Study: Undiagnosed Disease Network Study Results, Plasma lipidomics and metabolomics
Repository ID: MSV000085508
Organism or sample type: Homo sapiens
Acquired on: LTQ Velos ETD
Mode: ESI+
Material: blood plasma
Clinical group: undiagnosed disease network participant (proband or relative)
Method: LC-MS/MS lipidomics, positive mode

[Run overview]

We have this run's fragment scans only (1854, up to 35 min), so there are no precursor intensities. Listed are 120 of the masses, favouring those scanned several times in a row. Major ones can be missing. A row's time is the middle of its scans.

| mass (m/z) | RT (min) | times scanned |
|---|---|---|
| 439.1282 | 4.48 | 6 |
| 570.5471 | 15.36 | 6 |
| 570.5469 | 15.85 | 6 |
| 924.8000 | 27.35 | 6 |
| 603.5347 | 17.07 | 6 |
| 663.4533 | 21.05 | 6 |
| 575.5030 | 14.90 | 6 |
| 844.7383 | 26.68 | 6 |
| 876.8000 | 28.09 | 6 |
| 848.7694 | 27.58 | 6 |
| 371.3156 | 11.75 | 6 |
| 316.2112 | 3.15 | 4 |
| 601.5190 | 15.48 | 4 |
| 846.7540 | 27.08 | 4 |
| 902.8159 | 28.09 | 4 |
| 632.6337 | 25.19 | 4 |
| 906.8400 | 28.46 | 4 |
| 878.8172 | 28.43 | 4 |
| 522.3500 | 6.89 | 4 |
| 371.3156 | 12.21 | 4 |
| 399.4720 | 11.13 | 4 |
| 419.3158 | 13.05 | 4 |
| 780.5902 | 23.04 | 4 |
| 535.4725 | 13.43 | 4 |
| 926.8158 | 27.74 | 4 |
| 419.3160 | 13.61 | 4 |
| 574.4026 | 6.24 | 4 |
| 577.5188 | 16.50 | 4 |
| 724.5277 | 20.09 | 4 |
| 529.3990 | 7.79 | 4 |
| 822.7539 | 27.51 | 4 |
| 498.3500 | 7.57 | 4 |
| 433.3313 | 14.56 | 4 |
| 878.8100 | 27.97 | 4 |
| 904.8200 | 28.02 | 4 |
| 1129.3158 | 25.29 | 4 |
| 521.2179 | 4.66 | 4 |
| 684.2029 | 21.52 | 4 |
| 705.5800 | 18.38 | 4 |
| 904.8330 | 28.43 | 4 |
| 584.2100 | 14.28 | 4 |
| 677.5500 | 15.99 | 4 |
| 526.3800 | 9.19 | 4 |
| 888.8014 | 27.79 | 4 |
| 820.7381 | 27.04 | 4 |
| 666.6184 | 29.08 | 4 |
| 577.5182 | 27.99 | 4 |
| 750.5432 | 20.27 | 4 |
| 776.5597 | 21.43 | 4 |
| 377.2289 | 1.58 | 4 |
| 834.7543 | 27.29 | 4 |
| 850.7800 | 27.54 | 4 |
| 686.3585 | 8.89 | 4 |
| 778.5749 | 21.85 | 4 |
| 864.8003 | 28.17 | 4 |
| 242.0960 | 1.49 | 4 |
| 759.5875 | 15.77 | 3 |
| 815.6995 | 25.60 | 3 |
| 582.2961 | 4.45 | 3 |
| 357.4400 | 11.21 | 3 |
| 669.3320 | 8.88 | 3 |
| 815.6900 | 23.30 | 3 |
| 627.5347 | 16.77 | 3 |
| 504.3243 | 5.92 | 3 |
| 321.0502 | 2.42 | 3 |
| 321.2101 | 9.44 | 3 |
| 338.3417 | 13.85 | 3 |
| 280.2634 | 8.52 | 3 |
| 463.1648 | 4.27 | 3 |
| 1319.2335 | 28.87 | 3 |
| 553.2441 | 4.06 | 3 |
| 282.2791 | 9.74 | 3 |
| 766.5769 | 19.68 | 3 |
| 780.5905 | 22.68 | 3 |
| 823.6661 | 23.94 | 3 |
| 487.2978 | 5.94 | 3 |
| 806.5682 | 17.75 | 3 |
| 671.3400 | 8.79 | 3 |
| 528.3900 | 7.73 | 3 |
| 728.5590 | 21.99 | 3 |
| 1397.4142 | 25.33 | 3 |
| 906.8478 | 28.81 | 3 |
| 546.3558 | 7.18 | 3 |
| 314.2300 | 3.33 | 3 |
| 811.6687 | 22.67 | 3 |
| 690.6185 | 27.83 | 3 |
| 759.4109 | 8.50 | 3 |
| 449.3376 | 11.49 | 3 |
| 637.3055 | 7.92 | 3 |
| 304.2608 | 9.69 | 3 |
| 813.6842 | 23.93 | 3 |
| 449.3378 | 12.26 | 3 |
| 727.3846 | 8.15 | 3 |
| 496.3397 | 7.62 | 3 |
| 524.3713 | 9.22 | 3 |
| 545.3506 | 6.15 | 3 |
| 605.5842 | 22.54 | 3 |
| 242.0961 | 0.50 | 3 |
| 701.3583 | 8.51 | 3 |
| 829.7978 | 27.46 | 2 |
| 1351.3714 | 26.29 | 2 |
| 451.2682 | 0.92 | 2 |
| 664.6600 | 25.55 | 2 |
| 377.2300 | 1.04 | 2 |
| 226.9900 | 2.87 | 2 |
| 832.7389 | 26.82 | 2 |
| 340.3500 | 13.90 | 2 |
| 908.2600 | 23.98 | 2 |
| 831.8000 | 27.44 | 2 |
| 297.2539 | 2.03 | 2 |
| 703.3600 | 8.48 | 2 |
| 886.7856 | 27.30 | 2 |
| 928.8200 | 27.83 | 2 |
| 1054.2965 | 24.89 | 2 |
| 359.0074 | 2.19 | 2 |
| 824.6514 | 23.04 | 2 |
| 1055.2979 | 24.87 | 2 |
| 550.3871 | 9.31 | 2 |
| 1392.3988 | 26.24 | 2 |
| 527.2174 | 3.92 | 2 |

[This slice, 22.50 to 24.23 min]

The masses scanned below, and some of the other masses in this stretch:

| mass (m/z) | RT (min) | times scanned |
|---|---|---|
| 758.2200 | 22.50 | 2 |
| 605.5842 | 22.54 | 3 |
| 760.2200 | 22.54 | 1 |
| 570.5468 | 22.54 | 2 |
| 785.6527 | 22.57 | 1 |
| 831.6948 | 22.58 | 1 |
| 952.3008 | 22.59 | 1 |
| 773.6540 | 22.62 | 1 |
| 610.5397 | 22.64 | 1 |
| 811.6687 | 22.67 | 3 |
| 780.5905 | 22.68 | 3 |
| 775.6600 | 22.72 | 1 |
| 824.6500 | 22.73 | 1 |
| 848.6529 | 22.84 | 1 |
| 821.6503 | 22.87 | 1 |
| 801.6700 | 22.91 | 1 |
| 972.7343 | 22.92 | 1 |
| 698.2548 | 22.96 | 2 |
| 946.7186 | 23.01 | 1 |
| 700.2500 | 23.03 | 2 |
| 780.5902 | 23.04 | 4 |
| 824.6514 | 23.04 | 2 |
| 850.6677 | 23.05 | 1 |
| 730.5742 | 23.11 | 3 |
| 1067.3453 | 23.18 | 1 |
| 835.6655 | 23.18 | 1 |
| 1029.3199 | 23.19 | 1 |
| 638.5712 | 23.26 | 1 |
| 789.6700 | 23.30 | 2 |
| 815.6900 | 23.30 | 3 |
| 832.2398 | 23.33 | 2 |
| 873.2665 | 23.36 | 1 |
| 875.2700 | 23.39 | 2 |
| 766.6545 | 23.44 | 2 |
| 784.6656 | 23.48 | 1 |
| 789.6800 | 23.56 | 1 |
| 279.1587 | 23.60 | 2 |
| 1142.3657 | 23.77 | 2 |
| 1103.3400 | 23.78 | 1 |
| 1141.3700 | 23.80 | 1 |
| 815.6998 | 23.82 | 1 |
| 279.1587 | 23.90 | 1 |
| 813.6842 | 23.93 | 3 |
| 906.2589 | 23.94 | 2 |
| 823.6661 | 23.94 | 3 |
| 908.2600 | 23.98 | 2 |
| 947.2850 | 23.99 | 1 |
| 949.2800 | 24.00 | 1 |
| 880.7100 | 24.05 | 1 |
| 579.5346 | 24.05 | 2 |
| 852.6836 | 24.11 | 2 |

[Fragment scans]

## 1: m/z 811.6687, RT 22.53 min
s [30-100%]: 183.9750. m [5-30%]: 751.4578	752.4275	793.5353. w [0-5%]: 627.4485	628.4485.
Ion formula probably C47H92N2O6P+. This scan alone may not settle the call.

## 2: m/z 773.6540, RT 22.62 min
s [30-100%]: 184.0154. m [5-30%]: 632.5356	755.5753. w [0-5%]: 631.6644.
Probably PE-Cer 42:1;O2, C44H89N2O6P, as [M+H]+. This scan alone may not settle the call. Estimated probability 0.74.
Peak assignments: 632.5356: C36H75NO5P+; 184.0154: C7H7NO3P+

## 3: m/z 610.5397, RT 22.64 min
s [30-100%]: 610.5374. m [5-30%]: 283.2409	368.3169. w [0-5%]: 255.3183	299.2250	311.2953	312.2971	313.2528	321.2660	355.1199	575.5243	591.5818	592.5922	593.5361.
Ion formula probably C37H72NO5+. Estimated probability 0.57.
Peak assignments: 610.5374: C37H72NO5+ precursor; 368.3169: C22H42NO3+; 321.2660: C20H35NO2+•; 313.2528: C22H33O+; 311.2953: C20H39O2+; 283.2409: C21H31+

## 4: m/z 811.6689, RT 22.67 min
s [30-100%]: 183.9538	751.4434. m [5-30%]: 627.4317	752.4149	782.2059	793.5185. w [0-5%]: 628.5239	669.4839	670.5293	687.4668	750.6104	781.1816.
Ion formula probably C47H92N2O6P+. This scan alone may not settle the call.

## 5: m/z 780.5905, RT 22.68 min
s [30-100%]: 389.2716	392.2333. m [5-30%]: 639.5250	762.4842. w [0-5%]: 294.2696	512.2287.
A weak lead: PE 40:3, C45H84NO8P, [M+H-H2O]+. Estimated probability 0.59.
Peak assignments: 392.2333: C22H35NO3P+; 389.2716: C27H35NO+•

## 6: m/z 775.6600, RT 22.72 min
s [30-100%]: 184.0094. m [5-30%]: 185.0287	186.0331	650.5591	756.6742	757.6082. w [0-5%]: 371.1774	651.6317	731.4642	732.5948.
Ion formula probably C44H90N2O6P+. What was isolated is the M+2 isotope of that ion.

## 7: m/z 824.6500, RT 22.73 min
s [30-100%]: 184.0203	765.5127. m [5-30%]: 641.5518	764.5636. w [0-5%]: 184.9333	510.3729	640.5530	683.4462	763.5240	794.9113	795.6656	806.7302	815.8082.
Ion formula probably C48H91NO7P+. This scan alone may not settle the call. Some main peaks are unassigned, so the spectrum may be mixed.

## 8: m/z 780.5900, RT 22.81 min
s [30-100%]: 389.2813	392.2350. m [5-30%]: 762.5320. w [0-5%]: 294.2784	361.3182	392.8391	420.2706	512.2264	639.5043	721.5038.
Ion formula probably C45H83NO7P+. Estimated probability 0.89. Class: Glycerophospholipids. This scan alone may not settle the call.
Peak assignments: 392.2350: C22H35NO3P+; 389.2813: C21H42O4P+

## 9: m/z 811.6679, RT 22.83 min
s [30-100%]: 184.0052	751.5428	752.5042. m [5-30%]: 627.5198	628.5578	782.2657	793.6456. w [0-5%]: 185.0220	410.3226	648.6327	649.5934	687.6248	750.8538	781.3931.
Ion formula probably C47H92N2O6P+. This scan alone may not settle the call. Some main peaks are unassigned, so the spectrum may be mixed.

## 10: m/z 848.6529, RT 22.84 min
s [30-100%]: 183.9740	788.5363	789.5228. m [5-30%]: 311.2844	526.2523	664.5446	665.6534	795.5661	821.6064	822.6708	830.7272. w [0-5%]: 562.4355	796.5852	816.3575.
Ion formula probably C50H91NO7P+. This scan alone may not settle the call. Some main peaks are unassigned, so the spectrum may be mixed.

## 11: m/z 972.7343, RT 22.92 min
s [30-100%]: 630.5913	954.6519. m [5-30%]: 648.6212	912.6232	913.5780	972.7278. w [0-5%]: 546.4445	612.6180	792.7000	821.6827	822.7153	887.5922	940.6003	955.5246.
Ion formula probably C54H102NO13+. Some main peaks are unassigned, so the spectrum may be mixed.

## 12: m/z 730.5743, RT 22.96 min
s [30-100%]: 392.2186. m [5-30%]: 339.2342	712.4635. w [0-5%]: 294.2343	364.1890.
The ion is C41H81NO7P+. Estimated probability 0.96. Class: Glycerophospholipids. This scan alone may not settle the call.
Peak assignments: 392.2186: C18H35NO6P+

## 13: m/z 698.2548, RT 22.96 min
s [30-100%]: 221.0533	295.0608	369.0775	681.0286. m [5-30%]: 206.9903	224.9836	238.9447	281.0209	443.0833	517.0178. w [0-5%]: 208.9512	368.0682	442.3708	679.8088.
Likely siloxane background ion. This scan alone may not settle the call. Estimated probability 0.93.

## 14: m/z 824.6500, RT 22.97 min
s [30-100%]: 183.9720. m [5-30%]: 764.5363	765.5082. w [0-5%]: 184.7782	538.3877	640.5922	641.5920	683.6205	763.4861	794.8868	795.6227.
Ion formula probably C48H91NO7P+. This scan alone may not settle the call. Some main peaks are unassigned, so the spectrum may be mixed.

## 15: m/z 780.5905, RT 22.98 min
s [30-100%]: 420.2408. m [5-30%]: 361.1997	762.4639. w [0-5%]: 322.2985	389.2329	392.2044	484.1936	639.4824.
The ion is C45H83NO7P+. This scan alone may not settle the call. Estimated probability 0.97.
Peak assignments: 420.2408: C24H37O4P+•

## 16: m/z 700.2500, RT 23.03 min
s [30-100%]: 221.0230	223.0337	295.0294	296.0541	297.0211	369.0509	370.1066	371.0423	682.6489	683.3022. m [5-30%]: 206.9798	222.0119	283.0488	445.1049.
Likely siloxane background ion. This scan alone may not settle the call. Estimated probability 0.93.

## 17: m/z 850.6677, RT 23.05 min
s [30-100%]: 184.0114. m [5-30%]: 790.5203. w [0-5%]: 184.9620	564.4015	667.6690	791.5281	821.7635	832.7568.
The ion is C50H93NO7P+. This scan alone may not settle the call.

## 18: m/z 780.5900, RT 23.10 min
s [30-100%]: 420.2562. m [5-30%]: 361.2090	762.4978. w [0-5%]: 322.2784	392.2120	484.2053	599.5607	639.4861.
The ion is C45H83NO7P+. This scan alone may not settle the call. Estimated probability 0.95.

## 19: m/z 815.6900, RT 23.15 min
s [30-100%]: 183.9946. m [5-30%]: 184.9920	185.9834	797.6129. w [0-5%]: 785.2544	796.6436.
Ion formula probably C47H94N2O6P+. What was isolated is the M+2 isotope of that ion.

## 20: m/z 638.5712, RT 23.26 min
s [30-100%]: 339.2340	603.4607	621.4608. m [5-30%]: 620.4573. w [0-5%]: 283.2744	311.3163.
Ion formula probably C39H76NO5+. This scan alone may not settle the call. Some main peaks are unassigned, so the spectrum may be mixed.

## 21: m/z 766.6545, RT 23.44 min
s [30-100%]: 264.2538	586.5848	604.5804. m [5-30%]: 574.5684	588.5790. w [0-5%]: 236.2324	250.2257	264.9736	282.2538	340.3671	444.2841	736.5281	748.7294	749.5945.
The ion is C46H88NO7+. This scan alone may not settle the call.

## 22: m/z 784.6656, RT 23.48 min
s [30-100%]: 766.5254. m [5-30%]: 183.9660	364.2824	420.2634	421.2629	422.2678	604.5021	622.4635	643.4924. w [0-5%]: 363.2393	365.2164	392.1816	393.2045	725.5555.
The ion is C46H90NO8+. This scan alone may not settle the call. Some main peaks are unassigned, so the spectrum may be mixed.

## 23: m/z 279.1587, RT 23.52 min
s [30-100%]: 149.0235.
C16H23O4+; most likely C16H22O4 as [M+H]+. No structure assigned. This scan alone may not settle the call. Estimated probability 0.88.
Ranked candidates for C16H22O4 [M+H]+: Dibutyl phthalate, CCCCOC(=O)c1ccccc1C(=O)OCCCC 0.15; Octyl hydrogen phthalate, CCCCCCCCOC(=O)c1ccccc1C(=O)O 0.05; Diisobutyl phthalate, CC(C)COC(=O)c1ccccc1C(=O)OCC(C)C 0.05; not listed 0.75
Peak assignments: 149.0235: C8H5O3+

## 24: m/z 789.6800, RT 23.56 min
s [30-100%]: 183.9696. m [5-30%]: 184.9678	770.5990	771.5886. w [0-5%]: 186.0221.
Ion formula probably C45H94N2O6P+. This scan alone may not settle the call. Some main peaks are unassigned, so the spectrum may be mixed.

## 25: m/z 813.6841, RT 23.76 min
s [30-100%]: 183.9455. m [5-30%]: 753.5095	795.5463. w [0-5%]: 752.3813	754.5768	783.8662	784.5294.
Ion formula probably C47H94N2O6P+. This scan alone may not settle the call. Some main peaks are unassigned, so the spectrum may be mixed.

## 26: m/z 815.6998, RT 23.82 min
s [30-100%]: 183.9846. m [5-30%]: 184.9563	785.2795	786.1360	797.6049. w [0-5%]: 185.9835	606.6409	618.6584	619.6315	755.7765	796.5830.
Ion formula probably C47H96N2O6P+. Some main peaks are unassigned, so the spectrum may be mixed.

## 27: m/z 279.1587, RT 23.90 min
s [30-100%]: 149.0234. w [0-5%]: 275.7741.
C16H23O4+; most likely C16H22O4 as [M+H]+. No structure assigned. Estimated probability 0.84.
Ranked candidates for C16H22O4 [M+H]+: Dibutyl phthalate, CCCCOC(=O)c1ccccc1C(=O)OCCCC 0.27; Diisobutyl phthalate, CC(C)COC(=O)c1ccccc1C(=O)OCC(C)C 0.07; Octyl hydrogen phthalate, CCCCCCCCOC(=O)c1ccccc1C(=O)O 0.06; not listed 0.60
Peak assignments: 149.0234: C8H5O3+

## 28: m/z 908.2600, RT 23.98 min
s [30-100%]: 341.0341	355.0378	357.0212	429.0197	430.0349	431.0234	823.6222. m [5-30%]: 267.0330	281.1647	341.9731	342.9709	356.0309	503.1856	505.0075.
Likely siloxane background ion. This scan alone may not settle the call. Estimated probability 0.93.

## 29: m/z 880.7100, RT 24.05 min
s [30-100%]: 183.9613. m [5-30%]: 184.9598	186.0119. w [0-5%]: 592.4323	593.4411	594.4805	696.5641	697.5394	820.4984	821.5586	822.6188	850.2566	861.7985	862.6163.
Ion formula probably C52H99NO7P+. This scan alone may not settle the call. Some main peaks are unassigned, so the spectrum may be mixed.

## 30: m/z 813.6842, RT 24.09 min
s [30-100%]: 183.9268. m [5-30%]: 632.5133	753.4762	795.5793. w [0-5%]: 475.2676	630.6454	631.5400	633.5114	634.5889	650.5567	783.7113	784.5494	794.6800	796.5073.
Ion formula probably C47H94N2O6P+. This scan alone may not settle the call. Some main peaks are unassigned, so the spectrum may be mixed.

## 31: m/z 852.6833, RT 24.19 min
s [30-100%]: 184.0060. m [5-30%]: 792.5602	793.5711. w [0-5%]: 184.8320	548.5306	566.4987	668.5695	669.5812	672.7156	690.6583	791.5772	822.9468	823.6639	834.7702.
Ion formula probably C50H95NO7P+. This scan alone may not settle the call.

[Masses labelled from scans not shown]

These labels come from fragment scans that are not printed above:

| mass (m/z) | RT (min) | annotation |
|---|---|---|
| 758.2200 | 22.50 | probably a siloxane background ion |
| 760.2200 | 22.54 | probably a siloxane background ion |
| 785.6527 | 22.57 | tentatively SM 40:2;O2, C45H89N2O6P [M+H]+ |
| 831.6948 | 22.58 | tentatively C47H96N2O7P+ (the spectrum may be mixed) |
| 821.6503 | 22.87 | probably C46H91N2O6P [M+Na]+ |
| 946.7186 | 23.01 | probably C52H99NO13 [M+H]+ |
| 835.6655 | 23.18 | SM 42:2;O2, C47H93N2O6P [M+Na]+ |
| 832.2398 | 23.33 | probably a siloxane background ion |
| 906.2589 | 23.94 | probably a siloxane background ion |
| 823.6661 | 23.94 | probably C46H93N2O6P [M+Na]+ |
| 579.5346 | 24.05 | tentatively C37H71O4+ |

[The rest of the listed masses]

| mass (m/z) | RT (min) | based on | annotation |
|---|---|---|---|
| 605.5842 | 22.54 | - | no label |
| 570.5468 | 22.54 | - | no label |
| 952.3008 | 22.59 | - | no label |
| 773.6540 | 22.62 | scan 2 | likely PE-Cer 42:1;O2, C44H89N2O6P [M+H]+ |
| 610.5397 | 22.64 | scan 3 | tentatively C37H72NO5+ |
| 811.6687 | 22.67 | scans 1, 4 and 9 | tentatively C47H92N2O6P+ |
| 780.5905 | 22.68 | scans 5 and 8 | tentatively PE 40:3, C45H84NO8P [M+H-H2O]+ |
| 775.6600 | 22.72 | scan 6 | perhaps an isotope peak of C44H90N2O6P+ |
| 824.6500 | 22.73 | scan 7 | tentatively C48H91NO7P+ (the spectrum may be mixed) |
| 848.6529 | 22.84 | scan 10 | tentatively C50H91NO7P+ (the spectrum may be mixed) |
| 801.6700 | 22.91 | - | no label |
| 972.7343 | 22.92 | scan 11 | tentatively C54H102NO13+ (the spectrum may be mixed) |
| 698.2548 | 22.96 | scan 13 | probably a siloxane background ion |
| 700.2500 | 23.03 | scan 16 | probably a siloxane background ion |
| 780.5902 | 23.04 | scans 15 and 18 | probably C45H83NO7P+ |
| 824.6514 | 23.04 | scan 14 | tentatively C48H91NO7P+ (the spectrum may be mixed) |
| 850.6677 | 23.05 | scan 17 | probably C50H93NO7P+ |
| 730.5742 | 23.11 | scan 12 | probably C41H81NO7P+ |
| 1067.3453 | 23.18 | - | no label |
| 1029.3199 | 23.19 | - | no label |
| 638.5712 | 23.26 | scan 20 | tentatively C39H76NO5+ (the spectrum may be mixed) |
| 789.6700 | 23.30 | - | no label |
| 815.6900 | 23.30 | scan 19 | perhaps an isotope peak of C47H94N2O6P+ |
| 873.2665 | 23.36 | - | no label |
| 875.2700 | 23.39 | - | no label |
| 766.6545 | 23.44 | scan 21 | probably C46H88NO7+ |
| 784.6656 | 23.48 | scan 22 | probably C46H90NO8+ (the spectrum may be mixed) |
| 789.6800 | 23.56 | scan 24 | tentatively C45H94N2O6P+ (the spectrum may be mixed) |
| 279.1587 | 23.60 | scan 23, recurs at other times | probably C16H22O4 [M+H]+ (perhaps background, or a peak's tail) |
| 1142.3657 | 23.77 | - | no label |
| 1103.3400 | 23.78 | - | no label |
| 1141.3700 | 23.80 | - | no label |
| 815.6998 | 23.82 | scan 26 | tentatively C47H96N2O6P+ (the spectrum may be mixed) |
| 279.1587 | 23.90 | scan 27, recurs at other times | probably C16H22O4 [M+H]+ (perhaps background, or a peak's tail) |
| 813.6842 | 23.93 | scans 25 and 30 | tentatively C47H94N2O6P+ (the spectrum may be mixed) |
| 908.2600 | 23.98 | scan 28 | probably a siloxane background ion |
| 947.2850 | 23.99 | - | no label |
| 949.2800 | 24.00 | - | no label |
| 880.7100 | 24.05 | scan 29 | tentatively C52H99NO7P+ (the spectrum may be mixed) |
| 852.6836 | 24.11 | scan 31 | tentatively C50H95NO7P+ |